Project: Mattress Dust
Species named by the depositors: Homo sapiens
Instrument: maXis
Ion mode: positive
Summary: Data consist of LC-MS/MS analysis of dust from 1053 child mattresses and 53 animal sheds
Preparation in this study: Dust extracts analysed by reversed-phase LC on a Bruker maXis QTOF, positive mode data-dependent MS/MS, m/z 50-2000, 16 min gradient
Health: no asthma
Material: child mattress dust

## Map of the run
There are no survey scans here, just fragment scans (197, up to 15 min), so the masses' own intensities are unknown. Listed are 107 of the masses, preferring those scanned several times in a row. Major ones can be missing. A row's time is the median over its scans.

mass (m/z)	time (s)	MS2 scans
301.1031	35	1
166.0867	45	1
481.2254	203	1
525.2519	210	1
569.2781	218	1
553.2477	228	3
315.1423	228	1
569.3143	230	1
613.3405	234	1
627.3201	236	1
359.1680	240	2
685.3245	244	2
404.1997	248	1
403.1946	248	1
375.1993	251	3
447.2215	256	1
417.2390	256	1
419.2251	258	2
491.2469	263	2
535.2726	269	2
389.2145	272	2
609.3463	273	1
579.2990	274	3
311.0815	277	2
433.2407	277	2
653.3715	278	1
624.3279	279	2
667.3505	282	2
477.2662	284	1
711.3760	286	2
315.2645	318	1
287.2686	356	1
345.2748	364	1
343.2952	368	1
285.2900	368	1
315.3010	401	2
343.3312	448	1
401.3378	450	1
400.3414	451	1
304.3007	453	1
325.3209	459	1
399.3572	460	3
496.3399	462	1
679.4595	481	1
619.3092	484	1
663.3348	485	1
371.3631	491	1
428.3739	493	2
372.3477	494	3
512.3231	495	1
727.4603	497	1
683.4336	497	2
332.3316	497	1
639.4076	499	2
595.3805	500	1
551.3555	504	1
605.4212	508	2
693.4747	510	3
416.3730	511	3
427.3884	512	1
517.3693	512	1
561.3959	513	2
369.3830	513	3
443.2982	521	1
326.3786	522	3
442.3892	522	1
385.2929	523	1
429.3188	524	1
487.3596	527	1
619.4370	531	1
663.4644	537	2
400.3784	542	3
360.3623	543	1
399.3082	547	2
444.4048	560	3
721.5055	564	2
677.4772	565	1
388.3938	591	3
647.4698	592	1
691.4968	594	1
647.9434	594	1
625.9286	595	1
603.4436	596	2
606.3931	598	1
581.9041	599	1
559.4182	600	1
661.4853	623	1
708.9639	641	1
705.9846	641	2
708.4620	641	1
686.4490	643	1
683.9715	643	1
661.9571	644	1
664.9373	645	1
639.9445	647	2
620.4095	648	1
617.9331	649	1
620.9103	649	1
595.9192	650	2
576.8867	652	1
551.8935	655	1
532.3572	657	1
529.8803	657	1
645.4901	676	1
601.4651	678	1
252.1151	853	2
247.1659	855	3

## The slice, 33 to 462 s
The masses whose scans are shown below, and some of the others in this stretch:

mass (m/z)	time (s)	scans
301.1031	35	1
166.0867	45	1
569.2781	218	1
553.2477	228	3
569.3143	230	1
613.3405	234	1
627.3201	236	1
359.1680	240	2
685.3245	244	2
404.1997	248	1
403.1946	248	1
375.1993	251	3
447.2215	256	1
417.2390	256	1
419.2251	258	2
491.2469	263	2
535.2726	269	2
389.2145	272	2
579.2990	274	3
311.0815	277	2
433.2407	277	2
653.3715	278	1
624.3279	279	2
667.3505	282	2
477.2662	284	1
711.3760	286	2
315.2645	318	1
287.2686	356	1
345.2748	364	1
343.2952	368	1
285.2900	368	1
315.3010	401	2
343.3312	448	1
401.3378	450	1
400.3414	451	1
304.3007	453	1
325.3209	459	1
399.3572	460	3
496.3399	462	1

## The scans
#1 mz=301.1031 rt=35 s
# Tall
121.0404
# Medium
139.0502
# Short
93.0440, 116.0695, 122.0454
Ion C12H17N2O7+, likely [M+H]+ of C12H16N2O7; structure open. (p = 0.89).
Peak formulas, by exact mass: 139.0502: C6H7N2O2+ | 121.0404: C6H5N2O+ | 116.0695: C5H10NO2+ | 93.0440: C5H5N2+
Possible structures for C12H16N2O7 [M+H]+ (probability): O=C(C=Cc1cnc[nH]1)OC1OC(CO)C(O)C(O)C1O (in silico), p=0.11 | something else, p=0.89

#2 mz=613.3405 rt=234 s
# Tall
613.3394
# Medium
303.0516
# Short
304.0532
The ion is C26H54NaO14+. Another ion of the same compound would help confirm this.

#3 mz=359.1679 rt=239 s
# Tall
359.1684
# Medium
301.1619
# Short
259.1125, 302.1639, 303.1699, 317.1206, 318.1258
Ion C15H28NaO8+, likely [M+Na]+ of C15H28O8; structure open. (p = 0.74).
Peak formulas, by exact mass: 359.1684: C15H28NaO8+ precursor | 317.1206: C12H22NaO8+ (loss of C3H6) | 259.1125: C10H20NaO6+
Possible structures for C15H28O8 [M+Na]+ (probability): C=CCOCCOCCOCCOCCOCCOCC(=O)O, p=0.45 | something else, p=0.55

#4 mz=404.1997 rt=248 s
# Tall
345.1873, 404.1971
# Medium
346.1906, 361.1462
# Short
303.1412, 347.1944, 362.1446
Ion C17H32NaO9+, likely [M+Na]+ of C17H32O9; structure open. The selected precursor is its M+1 isotope peak. (p = 0.72)

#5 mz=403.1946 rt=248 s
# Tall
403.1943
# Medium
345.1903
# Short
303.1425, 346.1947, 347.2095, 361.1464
Ion C17H32NaO9+, likely [M+Na]+ of C17H32O9; structure open. (p = 0.82).
Peak formulas, by exact mass: 403.1943: C17H32NaO9+ precursor | 361.1464: C14H26NaO9+ (loss of C3H6)
Possible structures for C17H32O9 [M+Na]+ (probability): C=CCOCCOCCOCCOCCOCCOCCOCC(=O)O, p=0.46 | something else, p=0.54

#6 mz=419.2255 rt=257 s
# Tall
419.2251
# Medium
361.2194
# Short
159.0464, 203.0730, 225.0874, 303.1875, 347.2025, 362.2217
[M+Na]+ of C18H36O9; best candidate, uncertain: CCCCOCCOCCOCCOCCOCCOCCOCC(=O)O. (p = 0.64). Class: Carboxylic acids and derivatives. This scan alone may not settle the call.
Possible structures for C18H36O9 [M+Na]+ (probability): CCCCOCCOCCOCCOCCOCCOCCOCC(=O)O, p=0.64 | something else, p=0.36

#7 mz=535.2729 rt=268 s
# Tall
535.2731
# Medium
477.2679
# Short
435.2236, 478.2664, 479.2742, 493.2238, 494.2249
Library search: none. Candidate ion formulas, none certain: C27H44NaO7S+ 0.09. Losses from the precursor: C3H6 to 493.2238.

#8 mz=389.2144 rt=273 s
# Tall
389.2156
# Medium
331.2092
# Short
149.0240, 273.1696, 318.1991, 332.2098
Ion formula probably C17H34NaO8+. This scan alone may not settle the call. (p = 0.79).
Peak formulas, by exact mass: 389.2156: C17H34NaO8+ precursor | 149.0240: C8H5O3+
Possible structures for C17H34O8 [M+Na]+ (probability): CCCCOCCOCCOCCOCCOCCOCCC(=O)O, p=0.27 | something else, p=0.73

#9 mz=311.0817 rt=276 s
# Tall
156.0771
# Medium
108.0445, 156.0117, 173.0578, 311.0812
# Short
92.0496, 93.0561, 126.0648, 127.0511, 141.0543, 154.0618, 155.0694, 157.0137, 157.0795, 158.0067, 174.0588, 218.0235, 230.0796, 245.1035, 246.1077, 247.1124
[M+H]+ of C12H14N4O4S, probably Sulfadimethoxine, COc1cc(NS(=O)(=O)c2ccc(N)cc2)nc(OC)n1. (p = 0.78). Class: Benzene and substituted derivatives.
Peak formulas, by exact mass: 311.0812: C12H15N4O4S+ precursor | 245.1035: C12H13N4O2+ (loss of H2O2S) | 218.0235: C6H8N3O4S+ from *S(=O)(=O)Nc1cc(OC)nc(OC)n1 | 156.0771: C6H10N3O2+ from *Nc1cc(OC)nc(OC)n1 | 156.0117: C6H6NO2S+ from *S(=O)(=O)c1ccc(N)cc1 | 155.0694: C8H11O3+ | 154.0618: C6H8N3O2+ from *Nc1cc(OC)nc(OC)n1 | 141.0543: C7H9O3+ | 108.0445: C6H6NO+ | 92.0496: C6H6N+ from *c1ccc(N)cc1
Possible structures for C12H14N4O4S [M+H]+ (probability): Sulfadimethoxine, COc1cc(NS(=O)(=O)c2ccc(N)cc2)nc(OC)n1, p=0.78 | sulphamoprine, COc1cc(OC)nc(NS(=O)(=O)c2ccc(N)cc2)n1, p=0.09 | Sulfadoxine, COc1ncnc(NS(=O)(=O)c2ccc(N)cc2)c1OC, p=0.05 | something else, p=0.08

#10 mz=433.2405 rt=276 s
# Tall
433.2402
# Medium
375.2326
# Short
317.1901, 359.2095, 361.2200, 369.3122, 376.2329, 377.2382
Ion formula probably C19H38NaO9+. (p = 0.54).
Peak formulas, by exact mass: 433.2402: C19H38NaO9+ precursor | 375.2326: C17H36NaO7+ (loss of C2H2O2) | 359.2095: C18H31O7+ | 317.1901: C14H30NaO6+

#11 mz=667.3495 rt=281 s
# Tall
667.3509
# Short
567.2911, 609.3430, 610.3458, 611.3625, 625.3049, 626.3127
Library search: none. Candidate ion formulas, none certain: C38H51O10+ 0.12. Losses from the precursor: C3H6 to 625.3049.

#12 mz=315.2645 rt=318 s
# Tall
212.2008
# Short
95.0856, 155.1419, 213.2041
[M+H]+ of C17H34N2O3; best candidate, uncertain: 2-[3-(decanoylamino)propyl-dimethylazaniumyl]acetate, CCCCCCCCCC(=O)NCCC[N+](C)(C)CC(=O)[O-]. (p = 0.54).
Peak formulas, by exact mass: 212.2008: C13H26NO+ | 155.1419: C10H19O+
Possible structures for C17H34N2O3 [M+H]+ (probability): 2-[3-(decanoylamino)propyl-dimethylazaniumyl]acetate, CCCCCCCCCC(=O)NCCC[N+](C)(C)CC(=O)[O-], p=0.54 | something else, p=0.46

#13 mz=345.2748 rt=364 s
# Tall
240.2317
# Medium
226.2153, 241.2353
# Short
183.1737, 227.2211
Ion formula probably C18H37N2O4+. (p = 0.52).
Peak formulas, by exact mass: 240.2317: C15H30NO+ | 226.2153: C14H28NO+ | 183.1737: C12H23O+

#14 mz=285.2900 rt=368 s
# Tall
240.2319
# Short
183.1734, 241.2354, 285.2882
Likely N-[3-(Dimethylamino)propyl]dodecanamide, CCCCCCCCCCCC(=O)NCCCN(C)C or a close isomer (C17H36N2O, [M+H]+). (p = 0.90). Class: Fatty Acyls.
Peak formulas, by exact mass: 285.2882: C17H37N2O+ precursor | 240.2319: C15H30NO+ (loss of C2H7N) | 183.1734: C12H23O+

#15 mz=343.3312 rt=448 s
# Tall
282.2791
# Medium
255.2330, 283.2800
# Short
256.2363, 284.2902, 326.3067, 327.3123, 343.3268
Ion C20H43N2O2+, likely [M+H]+ of C20H42N2O2; structure open. (p = 0.99).
Peak formulas, by exact mass: 326.3067: C20H40NO2+ (loss of NH3) | 282.2791: C18H36NO+ (loss of C2H7NO) | 255.2330: C16H31O2+ (loss of C4H12N2)

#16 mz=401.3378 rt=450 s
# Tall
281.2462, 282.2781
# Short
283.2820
Ion C22H45N2O4+, likely [M+H]+ of C22H44N2O4; structure open. (p = 0.83). Class: Carboxylic acids and derivatives. This scan alone may not settle the call.
Peak formulas, by exact mass: 282.2781: C18H36NO+ | 281.2462: C18H33O2+
Possible structures for C22H44N2O4 [M+H]+ (probability): CCCCCCCCCCCCCCCC(=O)NCCN(CCO)CC(=O)O, p=0.42 | something else, p=0.58

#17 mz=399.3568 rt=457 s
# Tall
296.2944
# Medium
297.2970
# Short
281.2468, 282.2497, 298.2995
Likely pendecamaine, CCCCCCCCCCCCCCCC(=O)NCCC[N+](C)(C)CC(=O)[O-] or a close isomer (C23H46N2O3, [M+H]+). (p = 0.80). Class: Carboxylic acids and derivatives.
Peak formulas, by exact mass: 296.2944: C19H38NO+ | 281.2468: C18H33O2+

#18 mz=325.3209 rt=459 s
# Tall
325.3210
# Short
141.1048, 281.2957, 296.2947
Ion formula probably C20H41N2O+. (p = 0.78).
Peak formulas, by exact mass: 325.3210: C20H41N2O+ precursor | 296.2947: C19H38NO+ (loss of CH3N) | 281.2957: C18H37N2+ (loss of C2H4O)
Possible structures (probability): 2-(2-pentadecyl-4,5-dihydroimidazol-1-yl)ethanol, CCCCCCCCCCCCCCCC1=NCCN1CCO as [M+H]+, p=0.19 | CCCCCCCCCCCCCCC1=NCC[N+]1(C)CCO as [M]+, p=0.04 | something else, p=0.77

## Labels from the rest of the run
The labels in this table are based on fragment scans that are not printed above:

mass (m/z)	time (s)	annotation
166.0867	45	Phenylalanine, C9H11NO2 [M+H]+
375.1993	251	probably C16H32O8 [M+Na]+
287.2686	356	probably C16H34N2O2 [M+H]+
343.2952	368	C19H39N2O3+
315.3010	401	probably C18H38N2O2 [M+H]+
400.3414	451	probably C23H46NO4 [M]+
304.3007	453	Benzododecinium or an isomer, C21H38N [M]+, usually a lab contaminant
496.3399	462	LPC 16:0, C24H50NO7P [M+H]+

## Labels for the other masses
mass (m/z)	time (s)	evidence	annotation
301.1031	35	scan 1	probably C12H16N2O7 [M+H]+
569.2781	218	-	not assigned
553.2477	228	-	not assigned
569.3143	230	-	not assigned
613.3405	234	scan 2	probably C26H54NaO14+
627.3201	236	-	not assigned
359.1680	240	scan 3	probably C15H28O8 [M+Na]+, in a PEG-type series, so probably a contaminant
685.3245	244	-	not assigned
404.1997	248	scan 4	perhaps an isotope peak of C17H32NaO9+
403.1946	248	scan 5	probably C17H32O9 [M+Na]+, in a PEG-type series, so probably a contaminant
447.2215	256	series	likely a PEG-type polymer or detergent, in a series with steps of C2H4O
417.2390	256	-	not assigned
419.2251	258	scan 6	tentatively CCCCOCCOCCOCCOCCOCCOCCOCC(=O)O, C18H36O9 [M+Na]+, usually a lab contaminant
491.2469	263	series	likely a PEG-type polymer or detergent, in a series with steps of C2H4O
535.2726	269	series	likely a PEG-type polymer or detergent, in a series with steps of C2H4O
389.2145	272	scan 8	tentatively C17H34NaO8+
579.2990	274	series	likely a PEG-type polymer or detergent, in a series with steps of C2H4O
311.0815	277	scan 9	likely Sulfadimethoxine, C12H14N4O4S [M+H]+, often an added standard
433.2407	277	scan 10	tentatively C19H38NaO9+
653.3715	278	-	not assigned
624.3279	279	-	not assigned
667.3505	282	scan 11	not assigned
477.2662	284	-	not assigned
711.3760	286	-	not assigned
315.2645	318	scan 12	tentatively 2-[3-(decanoylamino)propyl-dimethylazaniumyl]acetate, C17H34N2O3 [M+H]+, usually a lab contaminant
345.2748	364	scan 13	tentatively C18H37N2O4+
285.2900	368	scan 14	likely N-[3-(Dimethylamino)propyl]dodecanamide or an isomer, C17H36N2O [M+H]+, usually a lab contaminant
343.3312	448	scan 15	probably C20H42N2O2 [M+H]+
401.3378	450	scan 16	probably C22H44N2O4 [M+H]+
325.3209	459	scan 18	tentatively C20H41N2O+
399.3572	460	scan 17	likely pendecamaine or an isomer, C23H46N2O3 [M+H]+, usually a lab contaminant